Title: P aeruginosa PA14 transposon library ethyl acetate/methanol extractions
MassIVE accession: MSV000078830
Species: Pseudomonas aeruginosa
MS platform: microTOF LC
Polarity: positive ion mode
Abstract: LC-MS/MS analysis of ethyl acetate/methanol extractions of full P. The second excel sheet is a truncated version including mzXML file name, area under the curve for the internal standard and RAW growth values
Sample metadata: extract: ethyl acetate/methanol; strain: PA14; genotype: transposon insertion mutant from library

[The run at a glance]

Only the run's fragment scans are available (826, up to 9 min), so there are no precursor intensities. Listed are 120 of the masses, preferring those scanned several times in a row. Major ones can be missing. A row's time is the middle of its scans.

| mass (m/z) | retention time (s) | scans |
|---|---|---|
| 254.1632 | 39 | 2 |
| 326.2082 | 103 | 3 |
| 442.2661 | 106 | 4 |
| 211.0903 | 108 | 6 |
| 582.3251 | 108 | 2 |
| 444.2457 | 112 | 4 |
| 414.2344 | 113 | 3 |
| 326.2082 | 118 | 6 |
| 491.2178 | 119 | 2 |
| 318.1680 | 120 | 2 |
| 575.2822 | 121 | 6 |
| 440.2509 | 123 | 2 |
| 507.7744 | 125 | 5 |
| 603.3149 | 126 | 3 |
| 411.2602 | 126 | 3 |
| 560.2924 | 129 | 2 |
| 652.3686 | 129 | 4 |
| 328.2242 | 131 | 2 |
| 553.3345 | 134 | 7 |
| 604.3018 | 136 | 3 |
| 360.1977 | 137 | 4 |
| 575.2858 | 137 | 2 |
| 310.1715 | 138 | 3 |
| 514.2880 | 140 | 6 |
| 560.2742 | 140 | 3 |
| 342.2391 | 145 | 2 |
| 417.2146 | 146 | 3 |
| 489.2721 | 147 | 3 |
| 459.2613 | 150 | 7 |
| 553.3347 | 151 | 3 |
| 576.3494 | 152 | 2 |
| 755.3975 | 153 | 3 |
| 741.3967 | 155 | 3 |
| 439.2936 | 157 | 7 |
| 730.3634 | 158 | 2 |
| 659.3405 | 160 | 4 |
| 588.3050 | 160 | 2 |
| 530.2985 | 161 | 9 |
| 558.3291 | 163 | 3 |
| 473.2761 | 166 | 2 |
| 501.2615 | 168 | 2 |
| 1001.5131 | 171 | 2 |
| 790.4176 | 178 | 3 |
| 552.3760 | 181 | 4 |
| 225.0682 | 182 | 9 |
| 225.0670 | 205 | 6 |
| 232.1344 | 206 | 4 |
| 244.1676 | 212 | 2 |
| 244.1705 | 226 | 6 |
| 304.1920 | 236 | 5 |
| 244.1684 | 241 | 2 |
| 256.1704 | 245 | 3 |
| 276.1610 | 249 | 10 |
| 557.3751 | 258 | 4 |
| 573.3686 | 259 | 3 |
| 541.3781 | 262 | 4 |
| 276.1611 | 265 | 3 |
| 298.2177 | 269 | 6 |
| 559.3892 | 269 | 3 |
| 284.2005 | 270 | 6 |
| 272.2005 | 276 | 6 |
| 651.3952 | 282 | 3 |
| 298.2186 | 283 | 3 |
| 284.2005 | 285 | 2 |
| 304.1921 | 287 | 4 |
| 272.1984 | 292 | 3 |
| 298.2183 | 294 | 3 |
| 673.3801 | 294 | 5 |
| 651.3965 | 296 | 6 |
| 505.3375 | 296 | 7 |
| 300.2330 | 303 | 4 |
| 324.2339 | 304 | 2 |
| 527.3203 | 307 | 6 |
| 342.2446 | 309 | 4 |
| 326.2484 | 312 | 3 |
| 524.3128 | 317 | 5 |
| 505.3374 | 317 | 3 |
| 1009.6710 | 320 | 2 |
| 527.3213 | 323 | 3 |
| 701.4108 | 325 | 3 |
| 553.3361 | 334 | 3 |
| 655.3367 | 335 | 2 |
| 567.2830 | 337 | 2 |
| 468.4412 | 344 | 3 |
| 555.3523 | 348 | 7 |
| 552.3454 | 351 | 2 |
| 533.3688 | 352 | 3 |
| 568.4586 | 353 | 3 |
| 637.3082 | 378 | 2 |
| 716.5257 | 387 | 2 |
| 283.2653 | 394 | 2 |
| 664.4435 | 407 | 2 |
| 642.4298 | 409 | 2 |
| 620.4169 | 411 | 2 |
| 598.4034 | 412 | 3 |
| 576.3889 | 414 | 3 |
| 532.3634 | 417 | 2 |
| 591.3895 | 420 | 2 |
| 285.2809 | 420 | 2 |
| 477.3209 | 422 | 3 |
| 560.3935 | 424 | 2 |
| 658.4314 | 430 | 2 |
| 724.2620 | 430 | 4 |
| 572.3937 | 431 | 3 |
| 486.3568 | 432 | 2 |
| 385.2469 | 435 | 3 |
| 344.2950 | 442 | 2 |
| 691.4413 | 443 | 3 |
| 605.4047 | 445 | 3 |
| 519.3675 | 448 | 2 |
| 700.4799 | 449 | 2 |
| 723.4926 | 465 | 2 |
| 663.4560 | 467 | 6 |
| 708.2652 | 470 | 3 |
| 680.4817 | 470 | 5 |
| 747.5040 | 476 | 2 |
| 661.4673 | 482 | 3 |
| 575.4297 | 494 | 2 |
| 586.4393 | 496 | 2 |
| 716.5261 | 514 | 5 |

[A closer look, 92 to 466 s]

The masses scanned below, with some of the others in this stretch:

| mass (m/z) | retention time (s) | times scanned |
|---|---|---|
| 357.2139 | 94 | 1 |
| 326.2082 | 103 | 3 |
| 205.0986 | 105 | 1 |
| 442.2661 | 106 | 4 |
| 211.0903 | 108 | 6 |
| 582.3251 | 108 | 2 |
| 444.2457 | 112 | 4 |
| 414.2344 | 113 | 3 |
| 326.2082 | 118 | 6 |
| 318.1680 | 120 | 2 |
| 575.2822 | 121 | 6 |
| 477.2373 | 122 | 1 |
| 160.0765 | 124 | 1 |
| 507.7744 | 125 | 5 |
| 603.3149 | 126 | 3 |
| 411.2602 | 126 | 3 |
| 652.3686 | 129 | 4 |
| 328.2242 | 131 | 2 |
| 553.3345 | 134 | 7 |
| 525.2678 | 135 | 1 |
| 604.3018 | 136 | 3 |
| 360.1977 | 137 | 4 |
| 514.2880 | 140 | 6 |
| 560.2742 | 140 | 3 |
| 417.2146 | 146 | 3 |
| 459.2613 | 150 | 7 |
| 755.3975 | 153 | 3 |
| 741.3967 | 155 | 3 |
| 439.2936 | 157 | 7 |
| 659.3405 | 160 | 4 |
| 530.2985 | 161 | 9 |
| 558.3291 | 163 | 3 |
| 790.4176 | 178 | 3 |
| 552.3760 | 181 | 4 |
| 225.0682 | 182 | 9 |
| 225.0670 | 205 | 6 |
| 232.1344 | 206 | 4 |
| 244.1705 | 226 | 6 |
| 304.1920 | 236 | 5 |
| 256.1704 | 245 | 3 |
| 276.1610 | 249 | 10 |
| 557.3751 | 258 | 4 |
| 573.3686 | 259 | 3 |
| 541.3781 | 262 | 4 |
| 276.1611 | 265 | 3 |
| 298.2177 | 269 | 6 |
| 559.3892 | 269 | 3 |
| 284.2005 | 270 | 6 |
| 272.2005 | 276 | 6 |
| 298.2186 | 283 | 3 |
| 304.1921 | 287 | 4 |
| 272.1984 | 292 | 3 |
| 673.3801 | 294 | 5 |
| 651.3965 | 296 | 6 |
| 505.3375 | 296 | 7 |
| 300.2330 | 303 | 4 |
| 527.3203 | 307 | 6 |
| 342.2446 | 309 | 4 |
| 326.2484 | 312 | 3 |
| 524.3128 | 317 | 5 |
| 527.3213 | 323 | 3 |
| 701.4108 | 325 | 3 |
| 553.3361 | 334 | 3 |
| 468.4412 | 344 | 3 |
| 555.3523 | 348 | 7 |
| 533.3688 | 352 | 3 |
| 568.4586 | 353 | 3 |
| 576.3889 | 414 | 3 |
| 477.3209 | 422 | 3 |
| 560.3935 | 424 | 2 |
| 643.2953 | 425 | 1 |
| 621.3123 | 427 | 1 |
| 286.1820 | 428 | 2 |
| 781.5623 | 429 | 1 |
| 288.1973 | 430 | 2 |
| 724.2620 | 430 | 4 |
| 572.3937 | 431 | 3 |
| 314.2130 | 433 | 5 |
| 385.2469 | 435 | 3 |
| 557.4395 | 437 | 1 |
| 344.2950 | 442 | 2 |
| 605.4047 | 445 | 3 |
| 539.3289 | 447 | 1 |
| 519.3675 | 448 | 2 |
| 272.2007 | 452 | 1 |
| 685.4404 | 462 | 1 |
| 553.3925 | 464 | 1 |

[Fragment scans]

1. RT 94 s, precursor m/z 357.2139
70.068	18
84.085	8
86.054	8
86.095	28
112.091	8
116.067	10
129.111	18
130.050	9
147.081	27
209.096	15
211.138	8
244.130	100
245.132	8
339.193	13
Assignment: Fragment formulas: 244.130 C10H18N3O4+, 211.138 C6H19N4O4+, 147.081 C10H11O+, 130.050 C5H8NO3+, 86.095 C5H12N+. Tentatively Ile-Pro-Gln, CCC(C)C(N)C(=O)N1CCCC1C(=O)NC(CCC(N)=O)C(=O)O or a related isomer (C16H28N4O5, [M+H]+). Estimated probability 0.52.
Possible structures for C16H28N4O5 [M+H]+ (probability):
Ile-Pro-Gln, CCC(C)C(N)C(=O)N1CCCC1C(=O)NC(CCC(N)=O)C(=O)O: 38%
Leu-Pro-Gln, CC(C)CC(N)C(=O)N1CCCC1C(=O)NC(CCC(N)=O)C(=O)O: 20%
not listed: 42%

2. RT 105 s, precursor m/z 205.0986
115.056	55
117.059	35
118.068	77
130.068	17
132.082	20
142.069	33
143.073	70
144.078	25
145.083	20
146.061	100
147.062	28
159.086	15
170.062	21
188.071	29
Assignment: Losses from the precursor: NH3 to 188.071, H2O + NH3 to 170.062. Assigned product ions: 188.071 C11H10NO2+, 170.062 C11H8NO+, 146.061 C9H8NO+, 132.082 C9H10N+. Likely formula C11H12N2O2 ([M+H]+, ion C11H13N2O2+). Some main peaks are unassigned, so the spectrum may be mixed.

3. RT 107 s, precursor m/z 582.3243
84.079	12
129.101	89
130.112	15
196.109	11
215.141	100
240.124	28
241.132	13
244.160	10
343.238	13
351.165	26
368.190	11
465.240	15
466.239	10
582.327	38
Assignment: Likely formula C26H43N7O8 ([M+H]+, ion C26H44N7O8+). A better scan would help confirm this. Estimated probability 0.78.
Possible structures for C26H43N7O8 [M+H]+ (probability):
CC(C)C(NC(=O)C1CCCN1C(=O)C(CCCCN)NC(=O)C(CCC(N)=O)NC(=O)C1CCC(=O)N1)C(=O)O (in silico): 12%
not listed: 88%

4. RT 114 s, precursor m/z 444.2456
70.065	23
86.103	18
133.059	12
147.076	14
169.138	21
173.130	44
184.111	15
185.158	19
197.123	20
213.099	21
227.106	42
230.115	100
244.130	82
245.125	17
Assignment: Likely formula C19H33N5O7 ([M+H]+, ion C19H34N5O7+). A better scan would help confirm this. Estimated probability 0.78.
Possible structures for C19H33N5O7 [M+H]+ (probability):
CC(C)C(NC(=O)C1CCCN1C(=O)C(NC(=O)C(N)CCC(N)=O)C(C)O)C(=O)O (in silico): 10%
not listed: 90%

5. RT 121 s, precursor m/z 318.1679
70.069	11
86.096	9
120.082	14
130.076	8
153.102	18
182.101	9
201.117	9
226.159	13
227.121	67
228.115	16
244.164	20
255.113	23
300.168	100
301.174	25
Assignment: Losses from the precursor: C2H2O3 to 244.164. Tentative composition C18H24NO4+. A better scan would help confirm this. Some main peaks are unassigned, so the spectrum may be mixed.

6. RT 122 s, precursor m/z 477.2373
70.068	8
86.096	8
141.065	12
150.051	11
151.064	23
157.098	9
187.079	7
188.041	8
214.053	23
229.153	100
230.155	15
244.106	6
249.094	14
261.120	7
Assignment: Likely formula C20H36N4O7S ([M+H]+, ion C20H37N4O7S+). A better scan would help confirm this. Estimated probability 0.76.

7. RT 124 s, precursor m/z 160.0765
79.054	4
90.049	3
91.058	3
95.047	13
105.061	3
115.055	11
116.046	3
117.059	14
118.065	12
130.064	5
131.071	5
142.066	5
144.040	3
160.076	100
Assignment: Losses from the precursor: H2O to 142.066, C2H2O to 118.065, CH3NO to 115.055. Likely formula C10H9NO ([M+H]+, ion C10H10NO+). Estimated probability 0.87. Class: Quinolines and derivatives.
Possible structures for C10H9NO [M+H]+ (probability):
Hydroxymethylquinoline, Cc1cc(O)c2ccccc2n1: 22%
8-Hydroxyquinaldine, Cc1ccc2cccc(O)c2n1: 11%
tiliquinol, Cc1ccc(O)c2ncccc12: 6%
2-methylquinolin-5-ol, Cc1ccc2c(O)cccc2n1: 5%
not listed: 56%

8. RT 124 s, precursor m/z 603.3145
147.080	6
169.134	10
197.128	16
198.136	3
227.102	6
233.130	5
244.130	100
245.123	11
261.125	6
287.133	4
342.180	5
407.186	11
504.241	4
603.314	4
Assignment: [M+H]+ of C29H42N6O8; probably CC(C)C(N)C(=O)N1CCCC1C(=O)NC(Cc1ccc(O)cc1)C(=O)N1CCCC1C(=O)NC(CCC(N)=O)C(=O)O or a near isomer. Estimated probability 0.75. Class: Polypeptides.

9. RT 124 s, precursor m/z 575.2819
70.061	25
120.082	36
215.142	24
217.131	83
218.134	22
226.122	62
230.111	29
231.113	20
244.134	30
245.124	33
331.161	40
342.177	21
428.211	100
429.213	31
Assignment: Tentative composition C27H39N6O8+. Estimated probability 0.58.
Possible structures for C27H38N6O8 [M+H]+ (probability):
NC(=O)CCC(NC(=O)C1CCCN1C(=O)C1CCCN1C(=O)C(N)Cc1ccccc1)C(=O)NC(CO)C(=O)O: 21%
not listed: 79%

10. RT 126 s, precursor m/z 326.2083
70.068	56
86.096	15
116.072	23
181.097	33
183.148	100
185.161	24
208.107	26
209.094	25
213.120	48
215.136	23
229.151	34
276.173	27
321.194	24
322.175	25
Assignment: Tentative composition C16H28N3O4+.

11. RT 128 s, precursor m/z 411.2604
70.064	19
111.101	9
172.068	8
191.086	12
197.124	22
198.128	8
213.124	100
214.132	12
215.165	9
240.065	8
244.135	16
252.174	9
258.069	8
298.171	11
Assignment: Tentatively CC(C)C(N)C(=O)NC(C(=O)N1CCCC1C(=O)N1CCCC1C(=O)O)C(C)C or a related isomer (C20H34N4O5, [M+H]+). Estimated probability 0.69.

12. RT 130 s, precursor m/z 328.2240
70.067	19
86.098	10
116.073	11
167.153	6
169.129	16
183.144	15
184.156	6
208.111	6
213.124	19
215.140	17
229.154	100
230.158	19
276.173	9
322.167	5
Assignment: Peaks explained: 229.154 C11H21N2O3+, 213.124 C10H17N2O3+, 70.067 C4H8N+. Tentatively Ile-Pro-Val, CCC(C)C(N)C(=O)N1CCCC1C(=O)NC(C(=O)O)C(C)C or a related isomer (C16H29N3O4, [M+H]+). Estimated probability 0.52.

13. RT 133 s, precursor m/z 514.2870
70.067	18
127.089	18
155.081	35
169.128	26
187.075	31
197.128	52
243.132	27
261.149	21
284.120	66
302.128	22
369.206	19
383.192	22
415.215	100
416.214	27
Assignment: Likely formula C23H39N5O8 ([M+H]+, ion C23H40N5O8+). A better scan would help confirm this. Estimated probability 0.80.

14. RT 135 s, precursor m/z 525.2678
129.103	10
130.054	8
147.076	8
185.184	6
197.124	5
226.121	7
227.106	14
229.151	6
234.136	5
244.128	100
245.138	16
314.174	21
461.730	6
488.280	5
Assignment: Likely formula C23H36N6O8 ([M+H]+, ion C23H37N6O8+). Estimated probability 0.80. Class: Polypeptides. A better scan would help confirm this.

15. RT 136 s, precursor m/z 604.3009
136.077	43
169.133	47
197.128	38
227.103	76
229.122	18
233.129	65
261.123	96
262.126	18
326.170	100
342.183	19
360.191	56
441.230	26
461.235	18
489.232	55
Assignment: [M+H]+ of C29H41N5O9; probably beta-casochemotide-1, CC(C)C(NC(=O)C1CCCN1C(=O)C(N)Cc1ccc(O)cc1)C(=O)NC(CCC(=O)O)C(=O)N1CCCC1C(=O)O or a near isomer. Estimated probability 0.74.

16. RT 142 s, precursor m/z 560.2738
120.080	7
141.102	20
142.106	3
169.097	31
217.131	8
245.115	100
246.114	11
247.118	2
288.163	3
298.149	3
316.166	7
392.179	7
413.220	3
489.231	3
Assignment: [M+H]+ of C27H37N5O8; probably CC(N)C(=O)N1CCCC1C(=O)NC(Cc1ccccc1)C(=O)N1CCCC1C(=O)NC(CCC(=O)O)C(=O)O or a near isomer. Estimated probability 0.77.

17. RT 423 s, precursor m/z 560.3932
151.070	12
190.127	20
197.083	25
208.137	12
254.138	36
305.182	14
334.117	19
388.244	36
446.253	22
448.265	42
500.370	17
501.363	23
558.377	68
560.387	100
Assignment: Losses from the precursor: C2H4O2 to 500.370. Likely formula C31H55NO6 ([M+Na]+, ion C31H55NNaO6+). A better scan would help confirm this. Estimated probability 0.73.

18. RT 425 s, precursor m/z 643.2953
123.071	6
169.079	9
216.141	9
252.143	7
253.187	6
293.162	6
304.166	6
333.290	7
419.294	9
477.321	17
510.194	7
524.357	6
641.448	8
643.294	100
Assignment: Tentative composition C33H50NaO7P2+. This ion alone may not settle the call. Estimated probability 0.69.

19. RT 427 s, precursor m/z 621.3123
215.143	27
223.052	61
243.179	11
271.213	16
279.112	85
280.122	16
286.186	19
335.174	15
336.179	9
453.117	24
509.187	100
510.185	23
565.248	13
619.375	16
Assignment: Losses from the precursor: C4H8 to 565.248. Likely formula C33H50O7P2 ([M+H]+, ion C33H51O7P2+). A better scan would help confirm this. Estimated probability 0.83.
Possible structures for C33H50O7P2 [M+H]+ (probability):
CC(C)(C)c1ccc(OP2OCC3(CO2)COP(=O)(Oc2ccc(C(C)(C)C)cc2C(C)(C)C)OC3)c(C(C)(C)C)c1: 11%
not listed: 89%

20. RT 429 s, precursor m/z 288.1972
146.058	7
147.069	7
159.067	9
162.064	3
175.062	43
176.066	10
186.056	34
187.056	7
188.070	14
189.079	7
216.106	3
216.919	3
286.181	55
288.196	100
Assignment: Probably not a sample metabolite as such: calcium adduct ion, CaC17H30N+. Estimated probability 0.56.

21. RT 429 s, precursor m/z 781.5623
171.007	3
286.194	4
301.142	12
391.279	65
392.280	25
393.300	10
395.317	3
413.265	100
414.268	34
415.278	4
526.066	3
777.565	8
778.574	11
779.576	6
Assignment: Tentative composition C48H77O8+. This ion alone may not settle the call. Estimated probability 0.65.

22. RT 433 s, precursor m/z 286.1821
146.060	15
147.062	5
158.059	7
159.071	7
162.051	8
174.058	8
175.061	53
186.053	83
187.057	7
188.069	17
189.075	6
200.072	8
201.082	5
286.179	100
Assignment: Probably not a sample metabolite as such: calcium adduct ion, CaC15H29NNa+. Estimated probability 0.79.

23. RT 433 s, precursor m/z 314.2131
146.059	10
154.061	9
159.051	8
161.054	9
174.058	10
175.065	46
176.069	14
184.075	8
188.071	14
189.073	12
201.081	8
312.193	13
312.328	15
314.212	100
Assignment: Likely formula C20H27NO2 ([M+H]+, ion C20H28NO2+).

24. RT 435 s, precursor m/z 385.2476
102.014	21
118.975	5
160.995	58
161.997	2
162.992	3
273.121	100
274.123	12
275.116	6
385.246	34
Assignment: Fragment formulas: 273.121 C11H21N4S2+, 118.975 C2H3N2S2+. Likely formula C19H36N4S2 ([M+H]+, ion C19H37N4S2+). Estimated probability 0.83.
Possible structures for C19H36N4S2 [M+H]+ (probability):
4,6-bis(octylsulfanyl)-1,3,5-triazin-2-amine, CCCCCCCCSc1nc(N)nc(SCCCCCCCC)n1: 23%
6-(dioctylamino)-1H-1,3,5-triazine-2,4-dithione, CCCCCCCCN(CCCCCCCC)c1nc(=S)[nH]c(=S)[nH]1: 9%
CCCCC(CC)CSc1nc(N)nc(SCC(CC)CCCC)n1 (in silico): 7%
6-[bis(2-ethylhexyl)amino]-1H-1,3,5-triazine-2,4-dithione, CCCCC(CC)CN(CC(CC)CCCC)c1nc(=S)[nH]c(=S)[nH]1: 3%
not listed: 58%

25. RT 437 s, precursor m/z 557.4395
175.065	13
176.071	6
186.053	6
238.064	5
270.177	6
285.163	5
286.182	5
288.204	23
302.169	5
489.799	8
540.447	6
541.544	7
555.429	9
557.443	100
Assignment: Tentative composition C30H62NaO7+. This ion alone may not settle the call.

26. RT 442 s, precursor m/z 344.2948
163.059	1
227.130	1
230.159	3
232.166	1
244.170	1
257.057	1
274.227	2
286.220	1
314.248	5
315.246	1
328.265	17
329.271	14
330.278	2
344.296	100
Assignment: Tentative composition C23H38NO+. A better scan would help confirm this. Estimated probability 0.72.

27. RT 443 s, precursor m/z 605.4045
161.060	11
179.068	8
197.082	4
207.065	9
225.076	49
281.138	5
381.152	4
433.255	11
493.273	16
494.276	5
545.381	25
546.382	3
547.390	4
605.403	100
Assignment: Losses from the precursor: C2H4O2 to 545.381. Fragment formulas: 493.273 C25H42NaO8+, 433.255 C23H38NaO6+, 381.152 C17H26NaO8+, 207.065 C11H11O4+, 197.082 C10H13O4+, 161.060 C10H9O2+. Tentative composition C33H58NaO8+. Estimated probability 0.67.

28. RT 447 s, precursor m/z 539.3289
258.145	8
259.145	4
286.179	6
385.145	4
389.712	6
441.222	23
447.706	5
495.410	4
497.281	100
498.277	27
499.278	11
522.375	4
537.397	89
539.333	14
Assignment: Losses from the precursor: C3H6 to 497.281. Tentative composition C31H49NaO4P+. This ion alone may not settle the call.

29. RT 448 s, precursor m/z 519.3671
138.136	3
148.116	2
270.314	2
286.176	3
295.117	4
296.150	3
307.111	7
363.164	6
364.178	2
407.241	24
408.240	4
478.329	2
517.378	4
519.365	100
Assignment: Likely formula C29H52O6 ([M+Na]+, ion C29H52NaO6+). A better scan would help confirm this. Estimated probability 0.72.

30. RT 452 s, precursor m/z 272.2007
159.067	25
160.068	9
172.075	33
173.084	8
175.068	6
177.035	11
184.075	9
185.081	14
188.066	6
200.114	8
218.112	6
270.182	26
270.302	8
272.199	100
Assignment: Likely formula C18H25NO ([M+H]+, ion C18H26NO+).

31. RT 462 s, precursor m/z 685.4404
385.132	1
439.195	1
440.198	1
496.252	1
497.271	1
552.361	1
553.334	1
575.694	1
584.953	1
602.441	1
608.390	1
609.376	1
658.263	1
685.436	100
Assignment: Composition C42H63NaO4P+; not identified further. This ion alone may not settle the call.

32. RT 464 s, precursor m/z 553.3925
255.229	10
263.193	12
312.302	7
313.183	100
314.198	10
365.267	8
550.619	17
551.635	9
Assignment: [M+Na]+ of C30H58O5S; probably CCCCCCCCCCCCOC(=O)CCSCCC(=O)OCCCCCCC(O)CCCCC or a near isomer. Estimated probability 0.83. Class: Carboxylic acids and derivatives. This ion alone may not settle the call.

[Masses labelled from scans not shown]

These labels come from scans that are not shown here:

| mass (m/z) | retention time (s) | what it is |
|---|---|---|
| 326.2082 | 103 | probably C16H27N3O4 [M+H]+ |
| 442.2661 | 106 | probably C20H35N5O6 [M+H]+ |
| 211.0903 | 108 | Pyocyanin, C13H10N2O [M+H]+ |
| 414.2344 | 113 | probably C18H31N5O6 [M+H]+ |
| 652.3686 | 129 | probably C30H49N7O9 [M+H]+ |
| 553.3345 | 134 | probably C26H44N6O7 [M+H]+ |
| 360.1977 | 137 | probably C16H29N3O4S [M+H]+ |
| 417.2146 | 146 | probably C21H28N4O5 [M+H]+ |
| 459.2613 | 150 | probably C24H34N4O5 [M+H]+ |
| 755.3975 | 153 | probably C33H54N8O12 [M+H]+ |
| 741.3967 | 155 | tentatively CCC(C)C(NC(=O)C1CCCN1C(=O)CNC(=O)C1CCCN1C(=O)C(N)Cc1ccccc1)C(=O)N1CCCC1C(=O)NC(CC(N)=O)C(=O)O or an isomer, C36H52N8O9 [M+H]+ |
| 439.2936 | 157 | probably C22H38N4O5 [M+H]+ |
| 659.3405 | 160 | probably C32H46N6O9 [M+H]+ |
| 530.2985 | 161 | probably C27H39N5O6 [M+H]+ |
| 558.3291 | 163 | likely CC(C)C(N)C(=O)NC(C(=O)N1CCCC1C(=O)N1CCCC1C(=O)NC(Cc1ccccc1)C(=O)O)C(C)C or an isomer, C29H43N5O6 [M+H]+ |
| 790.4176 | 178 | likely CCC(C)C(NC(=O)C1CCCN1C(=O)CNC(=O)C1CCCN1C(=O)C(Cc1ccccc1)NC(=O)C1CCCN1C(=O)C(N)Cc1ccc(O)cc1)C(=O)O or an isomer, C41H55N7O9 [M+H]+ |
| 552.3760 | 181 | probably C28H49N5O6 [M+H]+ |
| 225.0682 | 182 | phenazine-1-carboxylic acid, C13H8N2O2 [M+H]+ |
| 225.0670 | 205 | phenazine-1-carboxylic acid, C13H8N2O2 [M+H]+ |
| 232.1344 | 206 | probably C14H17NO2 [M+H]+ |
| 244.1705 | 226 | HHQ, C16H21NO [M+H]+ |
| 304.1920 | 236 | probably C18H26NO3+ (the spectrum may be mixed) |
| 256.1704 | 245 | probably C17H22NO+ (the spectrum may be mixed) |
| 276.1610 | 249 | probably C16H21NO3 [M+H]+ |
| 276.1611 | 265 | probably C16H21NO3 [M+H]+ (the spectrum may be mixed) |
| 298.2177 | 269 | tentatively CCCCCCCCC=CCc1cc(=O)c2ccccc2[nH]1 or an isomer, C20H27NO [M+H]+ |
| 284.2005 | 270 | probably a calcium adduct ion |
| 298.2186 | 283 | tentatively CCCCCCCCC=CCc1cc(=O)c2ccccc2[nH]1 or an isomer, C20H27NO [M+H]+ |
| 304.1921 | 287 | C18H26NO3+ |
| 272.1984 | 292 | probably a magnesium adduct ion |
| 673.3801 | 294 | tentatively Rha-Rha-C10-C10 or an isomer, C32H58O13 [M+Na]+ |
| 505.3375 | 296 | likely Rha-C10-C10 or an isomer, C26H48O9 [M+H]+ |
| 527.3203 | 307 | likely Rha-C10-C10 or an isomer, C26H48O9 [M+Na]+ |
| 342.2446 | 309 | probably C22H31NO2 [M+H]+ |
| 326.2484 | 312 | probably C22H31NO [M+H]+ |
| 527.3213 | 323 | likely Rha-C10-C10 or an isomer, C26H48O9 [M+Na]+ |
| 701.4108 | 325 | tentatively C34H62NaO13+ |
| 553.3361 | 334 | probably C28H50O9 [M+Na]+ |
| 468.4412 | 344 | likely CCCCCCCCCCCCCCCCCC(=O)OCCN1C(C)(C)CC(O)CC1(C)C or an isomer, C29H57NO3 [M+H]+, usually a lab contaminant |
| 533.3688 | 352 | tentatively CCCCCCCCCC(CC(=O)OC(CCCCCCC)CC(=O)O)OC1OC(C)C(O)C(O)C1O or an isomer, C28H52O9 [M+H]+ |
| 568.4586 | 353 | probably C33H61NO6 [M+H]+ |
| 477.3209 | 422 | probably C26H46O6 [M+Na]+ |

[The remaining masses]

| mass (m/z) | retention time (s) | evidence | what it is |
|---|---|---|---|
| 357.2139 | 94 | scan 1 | tentatively Ile-Pro-Gln or an isomer, C16H28N4O5 [M+H]+ |
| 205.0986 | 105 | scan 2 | probably C11H12N2O2 [M+H]+ (the spectrum may be mixed) |
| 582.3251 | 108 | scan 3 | probably C26H43N7O8 [M+H]+ |
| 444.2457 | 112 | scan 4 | probably C19H33N5O7 [M+H]+ |
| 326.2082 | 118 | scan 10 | tentatively C16H28N3O4+ |
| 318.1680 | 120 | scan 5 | tentatively C18H24NO4+ (the spectrum may be mixed) |
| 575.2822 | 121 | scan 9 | tentatively C27H39N6O8+ |
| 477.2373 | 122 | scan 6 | probably C20H36N4O7S [M+H]+ |
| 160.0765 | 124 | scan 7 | probably C10H9NO [M+H]+ |
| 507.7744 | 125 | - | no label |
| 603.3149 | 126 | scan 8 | likely CC(C)C(N)C(=O)N1CCCC1C(=O)NC(Cc1ccc(O)cc1)C(=O)N1CCCC1C(=O)NC(CCC(N)=O)C(=O)O or an isomer, C29H42N6O8 [M+H]+ |
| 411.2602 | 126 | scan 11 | tentatively CC(C)C(N)C(=O)NC(C(=O)N1CCCC1C(=O)N1CCCC1C(=O)O)C(C)C or an isomer, C20H34N4O5 [M+H]+ |
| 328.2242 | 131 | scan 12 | tentatively Ile-Pro-Val or an isomer, C16H29N3O4 [M+H]+ |
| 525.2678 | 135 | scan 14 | probably C23H36N6O8 [M+H]+ |
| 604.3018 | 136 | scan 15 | likely beta-casochemotide-1 or an isomer, C29H41N5O9 [M+H]+ |
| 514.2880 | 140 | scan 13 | probably C23H39N5O8 [M+H]+ |
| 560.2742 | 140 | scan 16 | likely CC(N)C(=O)N1CCCC1C(=O)NC(Cc1ccccc1)C(=O)N1CCCC1C(=O)NC(CCC(=O)O)C(=O)O or an isomer, C27H37N5O8 [M+H]+ |
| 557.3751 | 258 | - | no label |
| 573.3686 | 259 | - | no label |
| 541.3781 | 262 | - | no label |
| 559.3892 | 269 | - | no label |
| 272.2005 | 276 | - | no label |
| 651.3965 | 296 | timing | probably [M+H]+ of the molecule that gives 673.3801 (tentatively Rha-Rha-C10-C10 or an isomer) |
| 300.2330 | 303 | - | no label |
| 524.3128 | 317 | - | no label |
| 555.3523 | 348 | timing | probably [M+Na]+ of the molecule that gives 533.3688 (C28H52O9) |
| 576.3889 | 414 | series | probably a PEG-type polymer or detergent, in a series 44.026 Da apart in neutral mass |
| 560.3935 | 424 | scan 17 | probably C31H55NO6 [M+Na]+ |
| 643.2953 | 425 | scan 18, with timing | probably [M+Na]+ of the molecule that gives 621.3123 (C33H50O7P2) |
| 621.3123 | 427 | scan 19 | probably C33H50O7P2 [M+H]+ |
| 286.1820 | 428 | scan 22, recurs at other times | probably a calcium adduct ion (perhaps background, or a peak's tail) |
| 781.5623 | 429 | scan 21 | tentatively C48H77O8+ |
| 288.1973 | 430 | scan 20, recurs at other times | probably a calcium adduct ion (perhaps background, or a peak's tail) |
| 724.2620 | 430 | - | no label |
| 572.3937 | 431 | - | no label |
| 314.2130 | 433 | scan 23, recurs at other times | probably C20H27NO2 [M+H]+ (perhaps background, or a peak's tail) |
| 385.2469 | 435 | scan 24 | probably C19H36N4S2 [M+H]+ |
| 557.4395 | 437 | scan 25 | tentatively C30H62NaO7+ |
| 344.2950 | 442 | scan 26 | tentatively C23H38NO+ |
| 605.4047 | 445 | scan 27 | tentatively C33H58NaO8+ |
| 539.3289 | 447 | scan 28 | tentatively C31H49NaO4P+ |
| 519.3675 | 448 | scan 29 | probably C29H52O6 [M+Na]+ |
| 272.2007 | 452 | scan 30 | probably C18H25NO [M+H]+ |
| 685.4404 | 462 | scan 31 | probably C42H63NaO4P+ |
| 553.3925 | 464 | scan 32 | likely CCCCCCCCCCCCOC(=O)CCSCCC(=O)OCCCCCCC(O)CCCCC or an isomer, C30H58O5S [M+Na]+, usually a lab contaminant |

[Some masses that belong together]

- At 294 s, 2 masses probably come from one molecule, tentatively Rha-Rha-C10-C10 or an isomer (C32H58O13): 673.3801 [M+Na]+ and 651.3965 [M+H]+.
- At 352 s, 2 masses probably come from one molecule, tentatively CCCCCCCCCC(CC(=O)OC(CCCCCCC)CC(=O)O)OC1OC(C)C(O)C(O)C1O or an isomer (C28H52O9): 533.3688 [M+H]+ and 555.3523 [M+Na]+.
- At 427 s, 2 masses probably come from one molecule, C33H50O7P2: 621.3123 [M+H]+ and 643.2953 [M+Na]+.